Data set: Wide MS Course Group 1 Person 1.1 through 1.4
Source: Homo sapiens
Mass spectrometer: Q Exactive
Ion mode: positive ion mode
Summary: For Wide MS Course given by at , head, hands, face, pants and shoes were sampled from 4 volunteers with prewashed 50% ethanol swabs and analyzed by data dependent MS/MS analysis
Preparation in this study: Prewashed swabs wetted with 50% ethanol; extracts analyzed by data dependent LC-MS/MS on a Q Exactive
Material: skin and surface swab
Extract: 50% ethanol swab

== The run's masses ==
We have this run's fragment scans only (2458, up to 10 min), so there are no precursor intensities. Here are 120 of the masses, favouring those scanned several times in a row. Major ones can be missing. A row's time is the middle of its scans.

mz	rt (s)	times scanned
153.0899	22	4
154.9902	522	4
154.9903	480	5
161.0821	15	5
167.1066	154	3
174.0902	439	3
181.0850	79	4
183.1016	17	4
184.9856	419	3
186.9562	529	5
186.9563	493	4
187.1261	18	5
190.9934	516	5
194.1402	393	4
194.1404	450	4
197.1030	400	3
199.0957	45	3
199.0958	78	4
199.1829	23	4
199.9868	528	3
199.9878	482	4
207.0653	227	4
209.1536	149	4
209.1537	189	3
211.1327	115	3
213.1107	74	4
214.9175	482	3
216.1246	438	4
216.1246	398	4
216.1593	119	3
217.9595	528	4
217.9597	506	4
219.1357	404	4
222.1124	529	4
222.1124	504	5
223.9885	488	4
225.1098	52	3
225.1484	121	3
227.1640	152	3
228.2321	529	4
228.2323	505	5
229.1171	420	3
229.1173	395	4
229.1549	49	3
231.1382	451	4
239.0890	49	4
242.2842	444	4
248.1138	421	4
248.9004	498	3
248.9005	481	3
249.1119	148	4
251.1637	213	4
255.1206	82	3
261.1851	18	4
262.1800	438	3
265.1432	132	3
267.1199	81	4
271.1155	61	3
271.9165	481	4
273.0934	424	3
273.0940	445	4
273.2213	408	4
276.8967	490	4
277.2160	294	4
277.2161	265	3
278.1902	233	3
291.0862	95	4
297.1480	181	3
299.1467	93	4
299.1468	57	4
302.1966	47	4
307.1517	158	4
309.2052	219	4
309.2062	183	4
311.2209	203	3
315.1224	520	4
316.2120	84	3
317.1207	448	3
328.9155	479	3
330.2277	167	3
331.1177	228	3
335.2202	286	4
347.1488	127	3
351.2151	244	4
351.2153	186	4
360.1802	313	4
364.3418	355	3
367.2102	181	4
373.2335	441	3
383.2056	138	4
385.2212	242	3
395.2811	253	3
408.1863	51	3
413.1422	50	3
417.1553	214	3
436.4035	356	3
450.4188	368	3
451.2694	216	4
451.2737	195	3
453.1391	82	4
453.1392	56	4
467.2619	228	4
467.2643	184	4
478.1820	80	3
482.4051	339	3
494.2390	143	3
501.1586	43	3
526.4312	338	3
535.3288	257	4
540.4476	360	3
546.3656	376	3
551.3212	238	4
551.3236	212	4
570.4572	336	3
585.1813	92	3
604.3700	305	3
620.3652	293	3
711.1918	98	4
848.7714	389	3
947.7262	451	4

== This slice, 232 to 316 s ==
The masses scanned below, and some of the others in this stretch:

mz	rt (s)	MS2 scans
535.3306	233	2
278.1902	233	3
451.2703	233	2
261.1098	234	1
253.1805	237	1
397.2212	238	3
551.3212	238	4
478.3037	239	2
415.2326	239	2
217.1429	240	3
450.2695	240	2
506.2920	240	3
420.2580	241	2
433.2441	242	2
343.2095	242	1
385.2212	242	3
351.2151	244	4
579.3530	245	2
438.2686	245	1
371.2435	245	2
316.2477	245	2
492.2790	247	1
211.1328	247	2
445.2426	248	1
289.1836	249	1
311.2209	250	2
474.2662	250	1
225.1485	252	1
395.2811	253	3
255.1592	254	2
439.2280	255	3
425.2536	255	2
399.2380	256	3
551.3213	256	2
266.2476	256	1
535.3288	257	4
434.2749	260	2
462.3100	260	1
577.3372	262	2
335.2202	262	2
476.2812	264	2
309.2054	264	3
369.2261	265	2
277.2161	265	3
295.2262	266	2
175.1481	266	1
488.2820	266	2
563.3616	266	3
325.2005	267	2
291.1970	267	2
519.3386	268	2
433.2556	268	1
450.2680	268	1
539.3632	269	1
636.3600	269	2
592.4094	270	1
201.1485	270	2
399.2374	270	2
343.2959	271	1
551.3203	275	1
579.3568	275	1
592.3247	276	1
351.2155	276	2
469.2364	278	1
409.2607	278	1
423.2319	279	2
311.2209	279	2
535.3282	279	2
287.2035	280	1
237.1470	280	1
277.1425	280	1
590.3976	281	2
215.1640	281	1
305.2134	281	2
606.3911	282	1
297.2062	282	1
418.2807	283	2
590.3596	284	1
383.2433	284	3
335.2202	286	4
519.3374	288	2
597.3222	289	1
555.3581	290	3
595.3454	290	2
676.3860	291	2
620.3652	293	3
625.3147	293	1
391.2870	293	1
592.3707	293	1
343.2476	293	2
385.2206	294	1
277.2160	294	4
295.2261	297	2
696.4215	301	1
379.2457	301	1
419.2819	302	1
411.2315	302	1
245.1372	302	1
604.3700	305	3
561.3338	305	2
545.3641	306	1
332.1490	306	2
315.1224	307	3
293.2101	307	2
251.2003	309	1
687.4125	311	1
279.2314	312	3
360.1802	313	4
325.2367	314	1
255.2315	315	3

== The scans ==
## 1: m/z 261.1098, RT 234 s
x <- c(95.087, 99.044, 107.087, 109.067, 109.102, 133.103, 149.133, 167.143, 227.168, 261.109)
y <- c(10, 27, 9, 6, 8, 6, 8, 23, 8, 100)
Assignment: Composition C13H18NaO4+; not identified further. This ion alone may not settle the call.

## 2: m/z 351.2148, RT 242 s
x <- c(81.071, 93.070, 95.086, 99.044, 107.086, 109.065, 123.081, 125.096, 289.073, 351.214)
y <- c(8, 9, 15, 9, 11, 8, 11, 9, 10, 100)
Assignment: By mass alone: 109.065 C7H9O+, 107.086 C8H11+, 99.044 C5H7O2+, 95.086 C7H11+, 93.070 C7H9+. Formula: undetermined. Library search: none.

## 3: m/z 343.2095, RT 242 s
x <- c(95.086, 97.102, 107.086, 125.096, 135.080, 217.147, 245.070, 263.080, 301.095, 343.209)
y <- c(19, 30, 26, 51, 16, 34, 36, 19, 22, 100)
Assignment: By mass alone: 107.086 C8H11+, 97.102 C7H13+, 95.086 C7H11+. Formula: undetermined. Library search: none.

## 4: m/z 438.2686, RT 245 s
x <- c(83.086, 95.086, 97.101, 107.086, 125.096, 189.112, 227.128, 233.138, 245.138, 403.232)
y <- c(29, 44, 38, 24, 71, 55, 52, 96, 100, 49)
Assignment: Best ion formula, uncertain: C20H40NO9+. This ion alone may not settle the call. (p = 0.51).
Peaks:
403.232 C20H35O8+ (loss of H2O + NH3)
245.138 C12H21O5+ (loss of C8H19NO4)
233.138 C11H21O5+
227.128 C12H19O4+
189.112 C9H17O4+
107.086 C8H11+
97.101 C7H13+
95.086 C7H11+
83.086 C6H11+

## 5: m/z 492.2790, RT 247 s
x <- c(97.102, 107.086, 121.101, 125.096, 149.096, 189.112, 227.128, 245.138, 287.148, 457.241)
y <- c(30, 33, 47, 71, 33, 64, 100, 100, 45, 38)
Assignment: By mass alone: 149.096 C10H13O+, 121.101 C9H13+, 107.086 C8H11+, 97.102 C7H13+. Formula: undetermined. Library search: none.

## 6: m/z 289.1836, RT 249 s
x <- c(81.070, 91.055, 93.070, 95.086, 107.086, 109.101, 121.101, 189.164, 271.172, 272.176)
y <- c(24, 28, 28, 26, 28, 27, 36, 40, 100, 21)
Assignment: Precursor loses H2O to 271.172. Candidate ion formulas, none certain: C15H29O3S+ 0.82. Under C15H29O3S+: peaks explained: 271.172 C15H27O2S+, 189.164 C14H21+, 121.101 C9H13+, 109.101 C8H13+, 107.086 C8H11+, 95.086 C7H11+, 93.070 C7H9+, 91.055 C7H7+, 81.070 C6H9+. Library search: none.

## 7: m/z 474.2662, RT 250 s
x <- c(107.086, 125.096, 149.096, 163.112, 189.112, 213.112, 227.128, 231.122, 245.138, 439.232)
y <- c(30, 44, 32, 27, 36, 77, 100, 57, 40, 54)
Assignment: By mass alone: 163.112 C11H15O+, 149.096 C10H13O+, 107.086 C8H11+. Formula: undetermined. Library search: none.

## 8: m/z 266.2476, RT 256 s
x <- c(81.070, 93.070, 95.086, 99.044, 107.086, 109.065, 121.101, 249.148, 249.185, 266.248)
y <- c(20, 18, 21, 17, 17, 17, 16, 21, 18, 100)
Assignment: Best ion formula, uncertain: C17H32NO+.

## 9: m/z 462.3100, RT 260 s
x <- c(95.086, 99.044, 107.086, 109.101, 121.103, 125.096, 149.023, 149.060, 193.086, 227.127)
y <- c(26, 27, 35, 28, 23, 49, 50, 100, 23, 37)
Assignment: By mass alone: 109.101 C8H13+, 107.086 C8H11+, 99.044 C5H7O2+, 95.086 C7H11+. Formula: undetermined. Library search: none.

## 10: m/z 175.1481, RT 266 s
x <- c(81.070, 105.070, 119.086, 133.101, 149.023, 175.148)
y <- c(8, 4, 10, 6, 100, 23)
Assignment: Composition C13H19+; not identified further. This ion alone may not settle the call. Some main peaks are unassigned, so the spectrum may be mixed.

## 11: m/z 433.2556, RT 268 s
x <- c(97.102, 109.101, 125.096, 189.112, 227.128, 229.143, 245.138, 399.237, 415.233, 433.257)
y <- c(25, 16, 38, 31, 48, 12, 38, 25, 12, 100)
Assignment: By mass alone: 109.101 C8H13+, 97.102 C7H13+. Candidate ion formulas, none certain: C23H38NaO6+ 0.13. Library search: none.

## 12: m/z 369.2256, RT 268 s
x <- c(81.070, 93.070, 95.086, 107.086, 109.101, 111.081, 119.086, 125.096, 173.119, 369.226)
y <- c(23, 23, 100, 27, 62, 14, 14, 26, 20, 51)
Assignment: Best ion formula, uncertain: C20H33O6+. This ion alone may not settle the call. (p = 0.81).
Peaks:
369.226 C20H33O6+ precursor
119.086 C9H11+
111.081 C7H11O+
109.101 C8H13+
107.086 C8H11+
95.086 C7H11+
93.070 C7H9+
81.070 C6H9+

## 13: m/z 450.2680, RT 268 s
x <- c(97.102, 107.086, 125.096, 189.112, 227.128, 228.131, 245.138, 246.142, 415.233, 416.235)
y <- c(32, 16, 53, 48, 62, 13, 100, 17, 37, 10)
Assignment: Best ion formula, uncertain: C21H40NO9+.
Peaks:
415.233 C21H35O8+ (loss of H2O + NH3)
245.138 C12H21O5+
227.128 C12H19O4+
189.112 C9H17O4+
107.086 C8H11+
97.102 C7H13+

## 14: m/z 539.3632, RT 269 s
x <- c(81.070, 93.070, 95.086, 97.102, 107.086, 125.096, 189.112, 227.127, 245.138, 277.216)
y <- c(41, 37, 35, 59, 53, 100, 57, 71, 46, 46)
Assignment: Candidate ion formulas, none certain: C27H57O6P2+ 0.56. If right, neutral C27H56O6P2, [M+H]+. Under C27H57O6P2+: assigned ions: 277.216 C18H29O2+, 107.086 C8H11+, 97.102 C7H13+, 95.086 C7H11+, 93.070 C7H9+, 81.070 C6H9+. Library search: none.

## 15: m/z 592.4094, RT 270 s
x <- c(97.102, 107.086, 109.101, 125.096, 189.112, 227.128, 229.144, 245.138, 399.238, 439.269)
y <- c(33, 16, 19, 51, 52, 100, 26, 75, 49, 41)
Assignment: By mass alone: 109.101 C8H13+, 107.086 C8H11+, 97.102 C7H13+. Formula: undetermined. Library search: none.

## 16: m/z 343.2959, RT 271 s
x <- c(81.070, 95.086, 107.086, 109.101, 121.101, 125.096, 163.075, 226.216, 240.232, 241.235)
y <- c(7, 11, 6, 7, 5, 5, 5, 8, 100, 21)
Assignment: By mass alone: 109.101 C8H13+, 107.086 C8H11+, 95.086 C7H11+, 81.070 C6H9+. Candidate ion formulas, none certain: C19H39N2O3+ 0.34. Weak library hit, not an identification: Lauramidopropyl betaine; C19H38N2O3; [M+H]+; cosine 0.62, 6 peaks.

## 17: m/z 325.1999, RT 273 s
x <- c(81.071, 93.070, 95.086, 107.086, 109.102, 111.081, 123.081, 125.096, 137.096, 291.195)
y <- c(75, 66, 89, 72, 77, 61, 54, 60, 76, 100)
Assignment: Composition C18H29O5+; not identified further. (p = 0.99).
Peaks:
137.096 C9H13O+ (loss of C9H16O4)
111.081 C7H11O+
109.102 C8H13+
107.086 C8H11+
95.086 C7H11+
93.070 C7H9+
81.071 C6H9+

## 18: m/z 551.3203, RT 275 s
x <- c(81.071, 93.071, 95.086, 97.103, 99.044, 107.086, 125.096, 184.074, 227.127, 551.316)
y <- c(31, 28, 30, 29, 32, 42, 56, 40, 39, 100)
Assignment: By mass alone: 107.086 C8H11+, 99.044 C5H7O2+, 95.086 C7H11+. Formula: undetermined. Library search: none.

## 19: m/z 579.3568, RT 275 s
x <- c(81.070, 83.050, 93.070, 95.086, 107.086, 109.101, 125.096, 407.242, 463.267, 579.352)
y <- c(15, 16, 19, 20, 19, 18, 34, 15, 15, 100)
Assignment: Best ion formula, uncertain: C28H52NO11+. The selected precursor is its M+1 isotope peak. (p = 0.57)

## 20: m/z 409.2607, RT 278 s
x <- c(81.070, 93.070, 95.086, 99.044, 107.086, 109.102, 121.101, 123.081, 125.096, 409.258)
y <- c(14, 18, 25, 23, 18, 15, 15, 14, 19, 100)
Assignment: By mass alone: 121.101 C9H13+, 109.102 C8H13+, 107.086 C8H11+, 99.044 C5H7O2+, 95.086 C7H11+, 93.070 C7H9+, 81.070 C6H9+. Formula: undetermined. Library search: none.

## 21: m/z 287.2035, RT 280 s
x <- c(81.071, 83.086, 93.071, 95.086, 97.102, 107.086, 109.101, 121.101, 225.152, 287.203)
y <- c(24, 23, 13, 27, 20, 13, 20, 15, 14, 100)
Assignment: Candidate ion formulas, none certain: C16H31O2S+ 0.56. Under C16H31O2S+: assigned product ions: 121.101 C9H13+, 109.101 C8H13+, 107.086 C8H11+, 97.102 C7H13+, 95.086 C7H11+, 83.086 C6H11+, 81.071 C6H9+. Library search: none.

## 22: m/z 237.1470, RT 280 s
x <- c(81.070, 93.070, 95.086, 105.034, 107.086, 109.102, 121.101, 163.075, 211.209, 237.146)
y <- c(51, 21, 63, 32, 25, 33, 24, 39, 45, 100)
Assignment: Best ion formula, uncertain: C12H22NaO3+. (p = 0.81).
Peaks:
237.146 C12H22NaO3+ precursor
121.101 C9H13+
109.102 C8H13+ (loss of C4H9NaO3)
107.086 C8H11+
95.086 C7H11+ (loss of C5H11NaO3)
93.070 C7H9+
81.070 C6H9+ (loss of C6H13NaO3)

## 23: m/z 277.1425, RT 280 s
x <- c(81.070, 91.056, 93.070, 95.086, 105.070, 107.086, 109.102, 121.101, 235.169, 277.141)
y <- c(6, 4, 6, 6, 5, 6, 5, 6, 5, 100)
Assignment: By mass alone: 121.101 C9H13+, 109.102 C8H13+, 107.086 C8H11+, 105.070 C8H9+, 95.086 C7H11+, 93.070 C7H9+, 81.070 C6H9+. Candidate ion formulas, none certain: C16H21O4+ 0.12. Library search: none. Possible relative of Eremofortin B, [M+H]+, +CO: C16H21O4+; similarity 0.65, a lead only.

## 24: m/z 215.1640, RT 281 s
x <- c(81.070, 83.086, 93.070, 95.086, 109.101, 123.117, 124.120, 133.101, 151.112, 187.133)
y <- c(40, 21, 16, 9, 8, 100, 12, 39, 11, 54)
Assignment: Tentatively ethyl 9-oxodecanoate, CCOC(=O)CCCCCCCC(C)=O or a related isomer (C12H22O3, [M+H]+). (p = 0.51). Class: Fatty Acyls.
Ranked candidates for C12H22O3 [M+H]+:
ethyl 9-oxodecanoate, CCOC(=O)CCCCCCCC(C)=O: 0.43
other: 0.57
Peaks:
187.133 C10H19O3+ (loss of C2H4)
151.112 C10H15O+
133.101 C10H13+
123.117 C9H15+ (loss of C3H8O3)
109.101 C8H13+ (loss of C4H10O3)
95.086 C7H11+ (loss of C5H12O3)
93.070 C7H9+
83.086 C6H11+ (loss of C6H12O3)
81.070 C6H9+ (loss of C6H14O3)

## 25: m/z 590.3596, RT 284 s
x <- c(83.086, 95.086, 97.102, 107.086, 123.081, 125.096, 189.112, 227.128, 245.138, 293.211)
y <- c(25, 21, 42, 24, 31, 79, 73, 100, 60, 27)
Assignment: By mass alone: 107.086 C8H11+, 97.102 C7H13+, 95.086 C7H11+, 83.086 C6H11+. Formula: undetermined. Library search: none.

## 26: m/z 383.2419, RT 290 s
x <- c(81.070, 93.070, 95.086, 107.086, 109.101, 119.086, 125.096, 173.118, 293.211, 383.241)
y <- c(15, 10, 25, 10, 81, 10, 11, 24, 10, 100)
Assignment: Best ion formula, uncertain: C21H35O6+. (p = 0.73).
Peaks:
383.241 C21H35O6+ precursor
293.211 C18H29O3+ (loss of C3H6O3)
173.118 C9H17O3+
119.086 C9H11+
109.101 C8H13+
107.086 C8H11+
95.086 C7H11+
93.070 C7H9+
81.070 C6H9+

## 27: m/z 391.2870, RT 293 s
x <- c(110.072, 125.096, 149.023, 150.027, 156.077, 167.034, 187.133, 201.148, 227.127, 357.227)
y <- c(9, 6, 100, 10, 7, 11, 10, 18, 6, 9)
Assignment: By mass alone: 156.077 C6H10N3O2+, 110.072 C5H8N3+. Candidate ion formulas, none certain: C21H43O4S+ 0.08. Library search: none.

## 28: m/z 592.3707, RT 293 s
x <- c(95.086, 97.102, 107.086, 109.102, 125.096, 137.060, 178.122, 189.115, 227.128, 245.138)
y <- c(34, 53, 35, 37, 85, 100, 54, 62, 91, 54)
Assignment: Best ion formula, uncertain: C29H54NO11+. (p = 0.77).
Peaks:
245.138 C12H21O5+
227.128 C12H19O4+
189.115 C12H15NO+•
178.122 C11H16NO+
137.060 C8H9O2+
109.102 C8H13+
107.086 C8H11+
97.102 C7H13+
95.086 C7H11+

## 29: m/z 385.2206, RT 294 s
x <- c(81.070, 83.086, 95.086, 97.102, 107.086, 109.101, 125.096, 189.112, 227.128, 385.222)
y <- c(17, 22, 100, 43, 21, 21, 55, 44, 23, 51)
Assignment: By mass alone: 109.101 C8H13+, 107.086 C8H11+, 97.102 C7H13+, 95.086 C7H11+, 83.086 C6H11+, 81.070 C6H9+. Candidate ion formulas, none certain: C20H33O7+ 0.34. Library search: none.

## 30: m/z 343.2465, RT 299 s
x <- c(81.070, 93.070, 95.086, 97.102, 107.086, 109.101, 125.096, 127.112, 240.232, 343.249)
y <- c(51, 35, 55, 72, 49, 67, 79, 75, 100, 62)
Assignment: Best ion formula, uncertain: C19H35O5+. This ion alone may not settle the call. (p = 0.64).
Peaks:
343.249 C19H35O5+ precursor
127.112 C8H15O+
109.101 C8H13+
107.086 C8H11+
97.102 C7H13+
95.086 C7H11+
93.070 C7H9+
81.070 C6H9+

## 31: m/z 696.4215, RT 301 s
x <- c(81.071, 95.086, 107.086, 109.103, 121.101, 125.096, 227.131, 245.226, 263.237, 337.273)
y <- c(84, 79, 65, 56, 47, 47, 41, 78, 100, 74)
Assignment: By mass alone: 121.101 C9H13+, 107.086 C8H11+, 95.086 C7H11+. Formula: undetermined. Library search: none.

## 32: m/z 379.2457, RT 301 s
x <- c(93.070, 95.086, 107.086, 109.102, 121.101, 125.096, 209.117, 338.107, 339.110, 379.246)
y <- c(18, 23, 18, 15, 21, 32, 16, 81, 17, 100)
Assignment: By mass alone: 121.101 C9H13+, 109.102 C8H13+, 107.086 C8H11+, 95.086 C7H11+, 93.070 C7H9+. Formula: undetermined. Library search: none.

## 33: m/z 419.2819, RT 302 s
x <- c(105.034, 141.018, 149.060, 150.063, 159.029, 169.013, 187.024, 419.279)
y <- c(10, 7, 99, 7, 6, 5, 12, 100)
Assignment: By mass alone: 159.029 C6H7O5+, 141.018 C6H5O4+. Candidate ion formulas, none certain: C22H43O5S+ 0.21; C24H40N2O2P+ 0.12. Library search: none.

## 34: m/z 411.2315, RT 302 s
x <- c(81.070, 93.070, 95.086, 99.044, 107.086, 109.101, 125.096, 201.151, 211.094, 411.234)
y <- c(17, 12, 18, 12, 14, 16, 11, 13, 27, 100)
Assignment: By mass alone: 109.101 C8H13+, 107.086 C8H11+, 99.044 C5H7O2+, 95.086 C7H11+, 93.070 C7H9+, 81.070 C6H9+. Formula: undetermined. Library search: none.

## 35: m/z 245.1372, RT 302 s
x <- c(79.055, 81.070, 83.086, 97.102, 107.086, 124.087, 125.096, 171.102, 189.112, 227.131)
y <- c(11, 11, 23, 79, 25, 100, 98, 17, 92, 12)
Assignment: By mass alone: 171.102 C9H15O3+, 124.087 C6H10N3+, 107.086 C8H11+, 97.102 C7H13+, 83.086 C6H11+, 81.070 C6H9+, 79.055 C6H7+. Formula: undetermined. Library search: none.

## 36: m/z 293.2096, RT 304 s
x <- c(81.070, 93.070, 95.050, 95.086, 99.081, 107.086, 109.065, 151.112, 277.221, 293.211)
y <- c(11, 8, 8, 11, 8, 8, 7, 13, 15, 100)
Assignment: Composition C18H29O3+; not identified further. (p = 1.00). Class: Fatty Acyls.
Peaks:
293.211 C18H29O3+ precursor
151.112 C10H15O+ (loss of C8H14O2)
109.065 C7H9O+ (loss of C11H20O2)
107.086 C8H11+ (loss of C10H18O3)
99.081 C6H11O+ (loss of C12H18O2)
95.086 C7H11+ (loss of C11H18O3)
95.050 C6H7O+ (loss of C12H22O2)
93.070 C7H9+
81.070 C6H9+

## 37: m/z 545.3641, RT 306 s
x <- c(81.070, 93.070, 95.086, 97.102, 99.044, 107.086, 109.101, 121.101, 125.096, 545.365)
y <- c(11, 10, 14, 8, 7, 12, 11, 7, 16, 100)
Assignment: By mass alone: 121.101 C9H13+, 109.101 C8H13+, 107.086 C8H11+, 99.044 C5H7O2+, 97.102 C7H13+, 95.086 C7H11+, 93.070 C7H9+, 81.070 C6H9+. Formula: undetermined. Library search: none.

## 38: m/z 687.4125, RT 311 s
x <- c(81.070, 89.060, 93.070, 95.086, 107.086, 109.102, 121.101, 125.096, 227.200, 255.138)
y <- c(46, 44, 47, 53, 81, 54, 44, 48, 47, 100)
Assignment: By mass alone: 121.101 C9H13+, 109.102 C8H13+, 107.086 C8H11+, 95.086 C7H11+, 93.070 C7H9+, 89.060 C4H9O2+, 81.070 C6H9+. Possible markers: 89.060 (polyethylene glycol unit). Candidate ion formulas, none certain: C39H59O10+ 0.12. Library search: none.

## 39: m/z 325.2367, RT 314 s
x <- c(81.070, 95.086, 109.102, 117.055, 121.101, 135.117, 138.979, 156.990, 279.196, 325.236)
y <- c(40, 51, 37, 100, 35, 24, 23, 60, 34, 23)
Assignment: Composition C19H33O4+; not identified further. This scan alone may not settle the call. (p = 0.94).
Peaks:
325.236 C19H33O4+ precursor
279.196 C17H27O3+ (loss of C2H6O)
135.117 C10H15+ (loss of C9H18O4)
121.101 C9H13+
117.055 C5H9O3+
109.102 C8H13+
95.086 C7H11+
81.070 C6H9+

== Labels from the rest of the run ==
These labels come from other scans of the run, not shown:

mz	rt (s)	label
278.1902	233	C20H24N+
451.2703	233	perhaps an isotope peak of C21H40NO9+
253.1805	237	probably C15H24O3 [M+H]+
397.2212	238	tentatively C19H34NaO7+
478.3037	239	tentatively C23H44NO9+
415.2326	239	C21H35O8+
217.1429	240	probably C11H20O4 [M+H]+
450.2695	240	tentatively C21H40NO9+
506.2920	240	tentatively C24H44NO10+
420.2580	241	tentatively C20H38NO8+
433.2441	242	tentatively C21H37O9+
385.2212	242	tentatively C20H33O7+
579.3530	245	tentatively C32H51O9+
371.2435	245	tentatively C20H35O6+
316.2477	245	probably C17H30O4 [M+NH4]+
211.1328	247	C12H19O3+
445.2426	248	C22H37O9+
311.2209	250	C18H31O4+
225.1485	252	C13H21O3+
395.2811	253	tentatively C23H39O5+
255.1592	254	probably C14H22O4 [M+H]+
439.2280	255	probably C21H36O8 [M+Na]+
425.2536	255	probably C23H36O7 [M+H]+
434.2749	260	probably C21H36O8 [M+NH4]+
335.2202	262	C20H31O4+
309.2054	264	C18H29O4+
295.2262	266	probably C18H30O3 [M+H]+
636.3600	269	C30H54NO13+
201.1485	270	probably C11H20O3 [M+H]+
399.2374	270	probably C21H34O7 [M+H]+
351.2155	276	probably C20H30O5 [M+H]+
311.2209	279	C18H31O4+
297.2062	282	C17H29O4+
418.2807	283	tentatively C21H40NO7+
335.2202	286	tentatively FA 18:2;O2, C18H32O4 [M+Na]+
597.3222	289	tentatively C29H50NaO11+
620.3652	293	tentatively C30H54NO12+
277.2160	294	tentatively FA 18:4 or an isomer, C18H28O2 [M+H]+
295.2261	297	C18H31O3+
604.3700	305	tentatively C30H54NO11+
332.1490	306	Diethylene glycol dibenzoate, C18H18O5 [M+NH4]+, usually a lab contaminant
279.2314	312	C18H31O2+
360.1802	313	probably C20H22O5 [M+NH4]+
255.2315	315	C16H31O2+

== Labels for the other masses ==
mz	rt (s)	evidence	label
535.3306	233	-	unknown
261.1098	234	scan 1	probably C13H18NaO4+
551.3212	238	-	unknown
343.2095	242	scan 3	unknown
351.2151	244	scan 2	unknown
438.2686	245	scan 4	tentatively C20H40NO9+
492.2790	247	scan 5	unknown
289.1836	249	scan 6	unknown
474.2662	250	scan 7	unknown
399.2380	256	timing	probably [M+H-H2O]+ of the molecule that gives 434.2749 (C21H36O8)
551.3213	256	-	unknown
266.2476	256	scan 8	tentatively C17H32NO+
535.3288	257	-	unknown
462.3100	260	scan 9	unknown
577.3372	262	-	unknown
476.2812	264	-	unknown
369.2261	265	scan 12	tentatively C20H33O6+
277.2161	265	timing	probably [M+H-H2O]+ of the molecule that gives 295.2262 (C18H30O3)
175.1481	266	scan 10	probably C13H19+ (the spectrum may be mixed)
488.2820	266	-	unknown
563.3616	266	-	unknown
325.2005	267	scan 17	C18H29O5+
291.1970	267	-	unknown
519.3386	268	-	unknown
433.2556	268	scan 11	unknown
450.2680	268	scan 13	tentatively C21H40NO9+
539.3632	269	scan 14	unknown
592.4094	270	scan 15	unknown
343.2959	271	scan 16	unknown
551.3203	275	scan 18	unknown
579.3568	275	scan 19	perhaps an isotope peak of C28H52NO11+
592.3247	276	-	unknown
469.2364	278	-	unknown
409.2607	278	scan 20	unknown
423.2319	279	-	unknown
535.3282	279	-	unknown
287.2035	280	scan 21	unknown
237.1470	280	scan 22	tentatively C12H22NaO3+
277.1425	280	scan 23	unknown
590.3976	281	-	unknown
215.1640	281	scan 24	tentatively ethyl 9-oxodecanoate or an isomer, C12H22O3 [M+H]+
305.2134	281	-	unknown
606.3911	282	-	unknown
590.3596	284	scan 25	unknown
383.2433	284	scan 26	tentatively C21H35O6+
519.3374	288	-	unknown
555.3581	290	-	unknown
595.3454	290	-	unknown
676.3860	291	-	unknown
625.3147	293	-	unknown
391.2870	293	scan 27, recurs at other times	unknown (perhaps background, or a peak's tail)
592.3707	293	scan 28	tentatively C29H54NO11+
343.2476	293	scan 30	tentatively C19H35O5+
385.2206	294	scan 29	unknown
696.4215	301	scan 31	unknown
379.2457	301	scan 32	unknown
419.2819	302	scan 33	unknown
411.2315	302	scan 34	unknown
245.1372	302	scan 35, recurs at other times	unknown (perhaps background, or a peak's tail)
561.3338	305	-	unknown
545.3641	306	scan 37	unknown
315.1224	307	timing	probably [M+H]+ of the molecule that gives 332.1490 (Diethylene glycol dibenzoate), usually a lab contaminant
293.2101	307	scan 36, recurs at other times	C18H29O3+ (perhaps background, or a peak's tail)
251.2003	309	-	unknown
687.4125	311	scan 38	unknown
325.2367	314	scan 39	probably C19H33O4+

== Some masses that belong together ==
- At 260 s, 2 masses probably come from one molecule, C21H36O8: 434.2749 [M+NH4]+ and 399.2380 [M+H-H2O]+.
- At 266 s, 2 masses probably come from one molecule, C18H30O3: 295.2262 [M+H]+ and 277.2161 [M+H-H2O]+.
- At 306 s, 2 masses probably come from one molecule, Diethylene glycol dibenzoate (C18H18O5), usually a lab contaminant: 332.1490 [M+NH4]+ and 315.1224 [M+H]+.